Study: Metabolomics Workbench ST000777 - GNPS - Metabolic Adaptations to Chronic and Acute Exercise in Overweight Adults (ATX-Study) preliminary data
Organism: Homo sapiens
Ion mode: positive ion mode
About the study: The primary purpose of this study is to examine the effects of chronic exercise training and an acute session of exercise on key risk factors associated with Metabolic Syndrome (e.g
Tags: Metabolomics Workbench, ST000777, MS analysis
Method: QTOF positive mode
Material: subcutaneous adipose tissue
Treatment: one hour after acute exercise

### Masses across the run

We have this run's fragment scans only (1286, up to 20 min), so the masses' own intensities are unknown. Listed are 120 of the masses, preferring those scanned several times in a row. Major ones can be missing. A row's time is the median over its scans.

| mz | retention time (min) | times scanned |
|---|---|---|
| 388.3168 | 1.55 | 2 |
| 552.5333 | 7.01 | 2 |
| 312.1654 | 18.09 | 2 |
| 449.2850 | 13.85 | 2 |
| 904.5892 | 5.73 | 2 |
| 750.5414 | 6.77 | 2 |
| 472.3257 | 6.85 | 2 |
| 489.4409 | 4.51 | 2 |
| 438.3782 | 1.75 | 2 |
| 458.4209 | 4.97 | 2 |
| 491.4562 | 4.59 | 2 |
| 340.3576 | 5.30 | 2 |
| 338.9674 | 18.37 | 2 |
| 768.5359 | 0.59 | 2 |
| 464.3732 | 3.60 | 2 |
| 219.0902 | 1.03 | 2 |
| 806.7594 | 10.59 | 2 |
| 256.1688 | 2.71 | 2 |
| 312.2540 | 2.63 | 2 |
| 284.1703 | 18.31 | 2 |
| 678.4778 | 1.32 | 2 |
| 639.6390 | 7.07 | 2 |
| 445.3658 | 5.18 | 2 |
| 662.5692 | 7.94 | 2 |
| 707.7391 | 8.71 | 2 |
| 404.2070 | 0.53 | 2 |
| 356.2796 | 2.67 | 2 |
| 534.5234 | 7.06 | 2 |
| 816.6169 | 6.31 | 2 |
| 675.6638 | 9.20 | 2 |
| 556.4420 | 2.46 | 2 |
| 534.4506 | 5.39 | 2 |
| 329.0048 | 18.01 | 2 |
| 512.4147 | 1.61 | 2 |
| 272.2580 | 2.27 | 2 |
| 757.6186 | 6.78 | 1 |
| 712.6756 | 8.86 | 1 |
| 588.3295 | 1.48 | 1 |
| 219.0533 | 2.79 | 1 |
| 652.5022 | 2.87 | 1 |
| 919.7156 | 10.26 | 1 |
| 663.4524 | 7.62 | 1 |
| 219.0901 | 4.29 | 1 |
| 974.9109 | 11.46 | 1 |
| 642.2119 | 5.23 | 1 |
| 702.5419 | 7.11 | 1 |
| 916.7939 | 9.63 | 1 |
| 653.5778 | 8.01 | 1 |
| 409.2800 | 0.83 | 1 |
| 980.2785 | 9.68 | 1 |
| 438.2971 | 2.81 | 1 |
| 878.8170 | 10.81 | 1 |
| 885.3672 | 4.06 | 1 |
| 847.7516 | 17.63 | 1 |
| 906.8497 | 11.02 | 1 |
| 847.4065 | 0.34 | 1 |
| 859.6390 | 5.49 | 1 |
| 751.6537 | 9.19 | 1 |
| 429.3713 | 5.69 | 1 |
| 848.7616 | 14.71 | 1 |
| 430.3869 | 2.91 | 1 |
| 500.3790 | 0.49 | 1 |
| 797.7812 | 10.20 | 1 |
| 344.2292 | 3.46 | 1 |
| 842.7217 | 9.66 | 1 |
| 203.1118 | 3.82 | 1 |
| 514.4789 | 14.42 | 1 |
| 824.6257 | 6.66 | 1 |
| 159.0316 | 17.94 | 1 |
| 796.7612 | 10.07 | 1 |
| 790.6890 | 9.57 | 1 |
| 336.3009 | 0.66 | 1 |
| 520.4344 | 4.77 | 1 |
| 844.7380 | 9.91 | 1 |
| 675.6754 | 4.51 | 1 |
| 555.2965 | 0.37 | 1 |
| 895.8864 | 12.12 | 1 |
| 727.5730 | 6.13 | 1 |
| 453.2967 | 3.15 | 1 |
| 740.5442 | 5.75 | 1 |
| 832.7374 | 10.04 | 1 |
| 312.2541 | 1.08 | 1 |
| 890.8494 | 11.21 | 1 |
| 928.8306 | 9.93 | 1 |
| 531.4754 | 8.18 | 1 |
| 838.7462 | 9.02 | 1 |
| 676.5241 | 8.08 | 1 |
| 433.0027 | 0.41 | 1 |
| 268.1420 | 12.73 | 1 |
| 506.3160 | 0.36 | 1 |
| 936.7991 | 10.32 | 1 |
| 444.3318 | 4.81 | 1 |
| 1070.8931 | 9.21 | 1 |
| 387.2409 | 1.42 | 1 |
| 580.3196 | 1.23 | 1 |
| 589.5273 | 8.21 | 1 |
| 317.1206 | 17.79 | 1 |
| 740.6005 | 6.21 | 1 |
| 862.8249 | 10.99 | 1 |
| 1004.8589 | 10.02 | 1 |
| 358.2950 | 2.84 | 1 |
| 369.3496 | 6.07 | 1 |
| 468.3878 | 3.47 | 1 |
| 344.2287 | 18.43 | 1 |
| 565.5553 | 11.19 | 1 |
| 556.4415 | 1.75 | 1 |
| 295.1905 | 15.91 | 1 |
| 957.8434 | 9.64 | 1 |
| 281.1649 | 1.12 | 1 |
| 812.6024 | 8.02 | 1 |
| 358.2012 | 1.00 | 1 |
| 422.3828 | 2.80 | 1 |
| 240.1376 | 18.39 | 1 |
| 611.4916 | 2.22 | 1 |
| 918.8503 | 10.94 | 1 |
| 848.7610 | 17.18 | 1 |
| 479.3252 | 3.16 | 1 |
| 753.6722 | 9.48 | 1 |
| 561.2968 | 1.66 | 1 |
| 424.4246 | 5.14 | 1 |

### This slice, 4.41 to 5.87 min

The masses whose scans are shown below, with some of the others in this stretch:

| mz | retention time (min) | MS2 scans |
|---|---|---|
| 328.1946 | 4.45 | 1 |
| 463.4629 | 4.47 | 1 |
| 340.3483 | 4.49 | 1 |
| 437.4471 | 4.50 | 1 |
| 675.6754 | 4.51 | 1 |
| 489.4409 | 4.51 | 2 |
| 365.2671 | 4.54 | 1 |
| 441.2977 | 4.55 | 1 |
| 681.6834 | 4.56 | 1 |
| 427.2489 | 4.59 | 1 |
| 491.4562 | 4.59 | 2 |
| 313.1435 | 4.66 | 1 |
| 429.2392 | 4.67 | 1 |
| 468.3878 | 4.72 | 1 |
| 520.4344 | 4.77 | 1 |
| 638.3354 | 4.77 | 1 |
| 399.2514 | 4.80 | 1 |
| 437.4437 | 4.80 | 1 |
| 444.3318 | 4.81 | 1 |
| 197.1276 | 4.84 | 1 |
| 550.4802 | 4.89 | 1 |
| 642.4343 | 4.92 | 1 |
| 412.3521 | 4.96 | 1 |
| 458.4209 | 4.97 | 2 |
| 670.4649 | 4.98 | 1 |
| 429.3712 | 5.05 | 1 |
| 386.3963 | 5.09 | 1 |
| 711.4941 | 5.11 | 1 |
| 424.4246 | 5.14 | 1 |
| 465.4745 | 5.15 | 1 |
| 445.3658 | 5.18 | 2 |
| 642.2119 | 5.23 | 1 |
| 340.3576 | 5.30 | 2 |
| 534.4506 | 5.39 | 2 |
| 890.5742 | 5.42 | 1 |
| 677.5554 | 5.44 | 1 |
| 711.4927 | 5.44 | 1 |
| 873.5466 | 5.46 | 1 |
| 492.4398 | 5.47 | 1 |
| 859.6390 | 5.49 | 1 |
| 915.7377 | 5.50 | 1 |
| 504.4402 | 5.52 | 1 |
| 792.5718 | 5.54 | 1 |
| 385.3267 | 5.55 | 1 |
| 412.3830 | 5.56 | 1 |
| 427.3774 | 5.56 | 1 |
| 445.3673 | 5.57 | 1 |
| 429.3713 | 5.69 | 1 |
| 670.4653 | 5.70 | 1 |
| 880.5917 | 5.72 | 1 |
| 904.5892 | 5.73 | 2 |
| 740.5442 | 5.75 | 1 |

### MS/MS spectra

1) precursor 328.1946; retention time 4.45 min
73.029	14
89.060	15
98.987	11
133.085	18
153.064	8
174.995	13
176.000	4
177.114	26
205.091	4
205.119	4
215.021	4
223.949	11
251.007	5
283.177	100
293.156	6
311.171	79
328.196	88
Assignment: Best ion formula, uncertain: C13H30NO8+. Confidence 0.90.
Assigned peaks:
73.029 C3H5O2+
89.060 C4H9O2+
177.114 C11H15NO+•
283.177 C12H27O7+ (loss of CH3NO)
311.171 C13H27O8+ (loss of NH3)
328.196 C13H30NO8+ precursor

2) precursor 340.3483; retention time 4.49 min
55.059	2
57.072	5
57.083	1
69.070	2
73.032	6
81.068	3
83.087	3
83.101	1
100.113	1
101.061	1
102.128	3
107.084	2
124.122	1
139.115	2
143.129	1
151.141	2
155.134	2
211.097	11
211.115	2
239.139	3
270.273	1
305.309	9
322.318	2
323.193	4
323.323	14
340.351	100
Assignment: Losses from the precursor: NH3 to 323.323. By mass alone: 102.128 C6H16N+, 83.087 C6H11+, 69.070 C5H9+.

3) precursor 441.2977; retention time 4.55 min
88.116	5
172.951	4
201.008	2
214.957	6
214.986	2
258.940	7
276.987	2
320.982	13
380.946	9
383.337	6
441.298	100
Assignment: Best ion formula, uncertain: C26H42NaO4+. This ion alone may not settle the call.

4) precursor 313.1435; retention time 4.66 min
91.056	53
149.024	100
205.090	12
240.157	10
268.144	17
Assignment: Tentatively Benzyl butyl phthalate, CCCCOC(=O)c1ccccc1C(=O)OCc1ccccc1 or a related isomer (C19H20O4, [M+H]+). Confidence 0.67. Likely class: Benzene and substituted derivatives. This scan alone may not settle the call.
Assigned peaks:
149.024 C8H5O3+

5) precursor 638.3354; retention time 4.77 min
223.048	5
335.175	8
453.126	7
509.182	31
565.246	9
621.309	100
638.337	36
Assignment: Best ion formula, uncertain: C33H54NO7P2+. Confidence 0.59.
Assigned peaks:
453.126 C21H27O7P2+
509.182 C25H35O7P2+
565.246 C29H43O7P2+ (loss of C4H11N)
621.309 C33H51O7P2+ (loss of NH3)
638.337 C33H54NO7P2+ precursor
Chance of each structure for C33H50O7P2 [M+NH4]+:
CC(C)(C)c1ccc(OP2OCC3(CO2)COP(=O)(Oc2ccc(C(C)(C)C)cc2C(C)(C)C)OC3)c(C(C)(C)C)c1, p=39%
none of these, p=61%

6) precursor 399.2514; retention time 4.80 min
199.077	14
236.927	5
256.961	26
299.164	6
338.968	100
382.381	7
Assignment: Best ion formula, uncertain: C18H40O7P+. Much of the strong signal is not assigned to this ion.

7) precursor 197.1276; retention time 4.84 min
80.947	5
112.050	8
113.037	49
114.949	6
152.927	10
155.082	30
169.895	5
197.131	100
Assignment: Losses from the precursor: C3H6 to 155.082.

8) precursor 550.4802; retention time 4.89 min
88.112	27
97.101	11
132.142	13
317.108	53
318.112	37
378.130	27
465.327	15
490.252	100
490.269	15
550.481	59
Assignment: By mass alone: 97.101 C7H13+, 88.112 C5H14N+.

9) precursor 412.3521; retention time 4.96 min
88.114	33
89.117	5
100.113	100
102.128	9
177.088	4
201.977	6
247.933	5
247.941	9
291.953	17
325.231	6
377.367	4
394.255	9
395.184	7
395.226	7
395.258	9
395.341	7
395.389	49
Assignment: By mass alone: 102.128 C6H16N+, 100.113 C6H14N+.

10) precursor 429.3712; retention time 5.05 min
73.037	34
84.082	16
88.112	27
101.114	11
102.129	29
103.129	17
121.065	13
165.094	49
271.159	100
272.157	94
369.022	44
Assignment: By mass alone: 121.065 C8H9O+, 88.112 C5H14N+.

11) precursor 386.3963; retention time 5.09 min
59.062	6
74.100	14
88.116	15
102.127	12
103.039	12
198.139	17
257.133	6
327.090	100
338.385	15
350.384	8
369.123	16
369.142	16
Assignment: By mass alone: 103.039 C4H7O3+, 102.127 C6H16N+.

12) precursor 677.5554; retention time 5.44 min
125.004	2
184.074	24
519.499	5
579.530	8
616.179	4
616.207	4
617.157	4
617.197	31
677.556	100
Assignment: Lipid: SM 32:0;O2 (C37H77N2O6P, [M+H]+).
Assigned peaks:
184.074 C5H15NO4P+
677.556 C37H78N2O6P+ precursor

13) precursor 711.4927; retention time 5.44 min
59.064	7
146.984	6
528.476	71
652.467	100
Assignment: Best ion formula, uncertain: C42H67N2O7+. This ion alone may not settle the call. Confidence 0.62.
Assigned peaks:
528.476 C35H62NO2+
652.467 C41H64O6+•

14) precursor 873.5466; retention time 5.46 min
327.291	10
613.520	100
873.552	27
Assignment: Lipid PI 37:4 (C46H81O13P, [M+H]+); chains and positions are not fixed. Confidence 1.00.
Assigned peaks:
327.291 C20H39O3+
613.520 C40H69O4+
873.552 C46H82O13P+ precursor

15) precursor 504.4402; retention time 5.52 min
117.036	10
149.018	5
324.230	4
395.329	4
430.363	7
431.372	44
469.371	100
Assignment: Best ion formula, uncertain: C30H59NNaO3+. This ion alone may not settle the call.

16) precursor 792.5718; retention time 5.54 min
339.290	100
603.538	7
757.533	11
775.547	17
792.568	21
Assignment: Ion C42H83NO10P+, likely [M+NH4]+ of C42H79O10P; structure open. Confidence 0.96. Likely class: Glycerophospholipids.
Assigned peaks:
339.290 C21H39O3+
603.538 C39H71O4+
757.533 C42H78O9P+ (loss of H2O + NH3)
775.547 C42H80O10P+ (loss of NH3)
792.568 C42H83NO10P+ precursor

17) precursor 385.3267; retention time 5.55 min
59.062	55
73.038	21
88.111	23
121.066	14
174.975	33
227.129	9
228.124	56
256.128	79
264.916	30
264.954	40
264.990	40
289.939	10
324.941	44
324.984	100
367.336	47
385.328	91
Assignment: By mass alone: 121.066 C8H9O+, 88.111 C5H14N+.

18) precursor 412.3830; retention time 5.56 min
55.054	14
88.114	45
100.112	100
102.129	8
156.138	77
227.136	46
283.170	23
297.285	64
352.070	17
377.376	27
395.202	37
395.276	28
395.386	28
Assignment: By mass alone: 100.112 C6H14N+, 55.054 C4H7+.

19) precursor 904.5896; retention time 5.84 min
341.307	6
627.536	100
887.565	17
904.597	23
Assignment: Lipid: PI 38:4 (C47H83O13P, [M+NH4]+).
Assigned peaks:
341.307 C21H41O3+
627.536 C41H71O4+
887.565 C47H84O13P+ (loss of NH3)
904.597 C47H87NO13P+ precursor

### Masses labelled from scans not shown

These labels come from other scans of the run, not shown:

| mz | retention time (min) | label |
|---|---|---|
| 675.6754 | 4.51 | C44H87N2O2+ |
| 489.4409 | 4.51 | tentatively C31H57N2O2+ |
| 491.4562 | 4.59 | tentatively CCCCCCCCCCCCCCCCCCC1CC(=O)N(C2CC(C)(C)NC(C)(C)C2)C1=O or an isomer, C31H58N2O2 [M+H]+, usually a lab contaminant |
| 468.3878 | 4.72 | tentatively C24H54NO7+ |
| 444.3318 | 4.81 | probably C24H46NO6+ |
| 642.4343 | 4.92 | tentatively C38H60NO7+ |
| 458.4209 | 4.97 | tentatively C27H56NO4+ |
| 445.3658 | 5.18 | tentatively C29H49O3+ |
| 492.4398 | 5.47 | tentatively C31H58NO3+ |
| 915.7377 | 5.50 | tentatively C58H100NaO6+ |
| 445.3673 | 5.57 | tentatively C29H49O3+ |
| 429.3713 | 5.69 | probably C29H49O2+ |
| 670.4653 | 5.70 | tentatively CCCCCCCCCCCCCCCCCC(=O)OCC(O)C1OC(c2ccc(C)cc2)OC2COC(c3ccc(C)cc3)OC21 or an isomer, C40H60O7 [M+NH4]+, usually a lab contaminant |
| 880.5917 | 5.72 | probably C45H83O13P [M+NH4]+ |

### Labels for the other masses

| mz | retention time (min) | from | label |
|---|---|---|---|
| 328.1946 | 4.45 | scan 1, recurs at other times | tentatively C13H30NO8+ (perhaps background, or a peak's tail) |
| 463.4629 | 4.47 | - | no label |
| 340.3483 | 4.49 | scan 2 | no label |
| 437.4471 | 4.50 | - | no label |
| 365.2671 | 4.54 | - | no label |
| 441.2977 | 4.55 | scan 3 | tentatively C26H42NaO4+ |
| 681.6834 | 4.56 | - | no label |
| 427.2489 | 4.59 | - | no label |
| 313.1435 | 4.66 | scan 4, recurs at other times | tentatively Benzyl butyl phthalate or an isomer, C19H20O4 [M+H]+, usually a lab contaminant (perhaps background, or a peak's tail) |
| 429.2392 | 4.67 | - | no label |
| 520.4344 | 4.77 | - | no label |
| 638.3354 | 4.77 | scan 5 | tentatively C33H54NO7P2+ |
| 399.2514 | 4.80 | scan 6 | tentatively C18H40O7P+ (the spectrum may be mixed) |
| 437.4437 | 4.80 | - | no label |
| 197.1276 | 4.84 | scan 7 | no label |
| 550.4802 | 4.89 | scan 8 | no label |
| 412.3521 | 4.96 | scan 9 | no label |
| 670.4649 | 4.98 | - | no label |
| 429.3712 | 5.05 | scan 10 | no label |
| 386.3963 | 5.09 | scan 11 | no label |
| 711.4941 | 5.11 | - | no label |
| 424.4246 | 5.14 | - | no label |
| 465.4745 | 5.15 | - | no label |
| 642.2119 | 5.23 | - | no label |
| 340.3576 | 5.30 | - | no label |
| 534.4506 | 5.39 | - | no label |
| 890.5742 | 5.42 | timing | probably [M+NH4]+ of the molecule that gives 873.5466 (PI 37:4) |
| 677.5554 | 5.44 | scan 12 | SM 32:0;O2, C37H77N2O6P [M+H]+ |
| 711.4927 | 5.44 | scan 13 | tentatively C42H67N2O7+ |
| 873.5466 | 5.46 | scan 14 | PI 37:4, C46H81O13P [M+H]+ |
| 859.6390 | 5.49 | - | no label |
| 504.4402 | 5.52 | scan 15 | tentatively C30H59NNaO3+ |
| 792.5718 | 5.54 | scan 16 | probably C42H79O10P [M+NH4]+ |
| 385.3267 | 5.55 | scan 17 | no label |
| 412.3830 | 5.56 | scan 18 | no label |
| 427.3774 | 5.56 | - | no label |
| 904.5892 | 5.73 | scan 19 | PI 38:4, C47H83O13P [M+NH4]+ |
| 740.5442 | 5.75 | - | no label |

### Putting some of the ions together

- At 5.46 min, 2 masses probably come from one molecule, PI 37:4 (C46H81O13P): 873.5466 [M+H]+ and 890.5742 [M+NH4]+.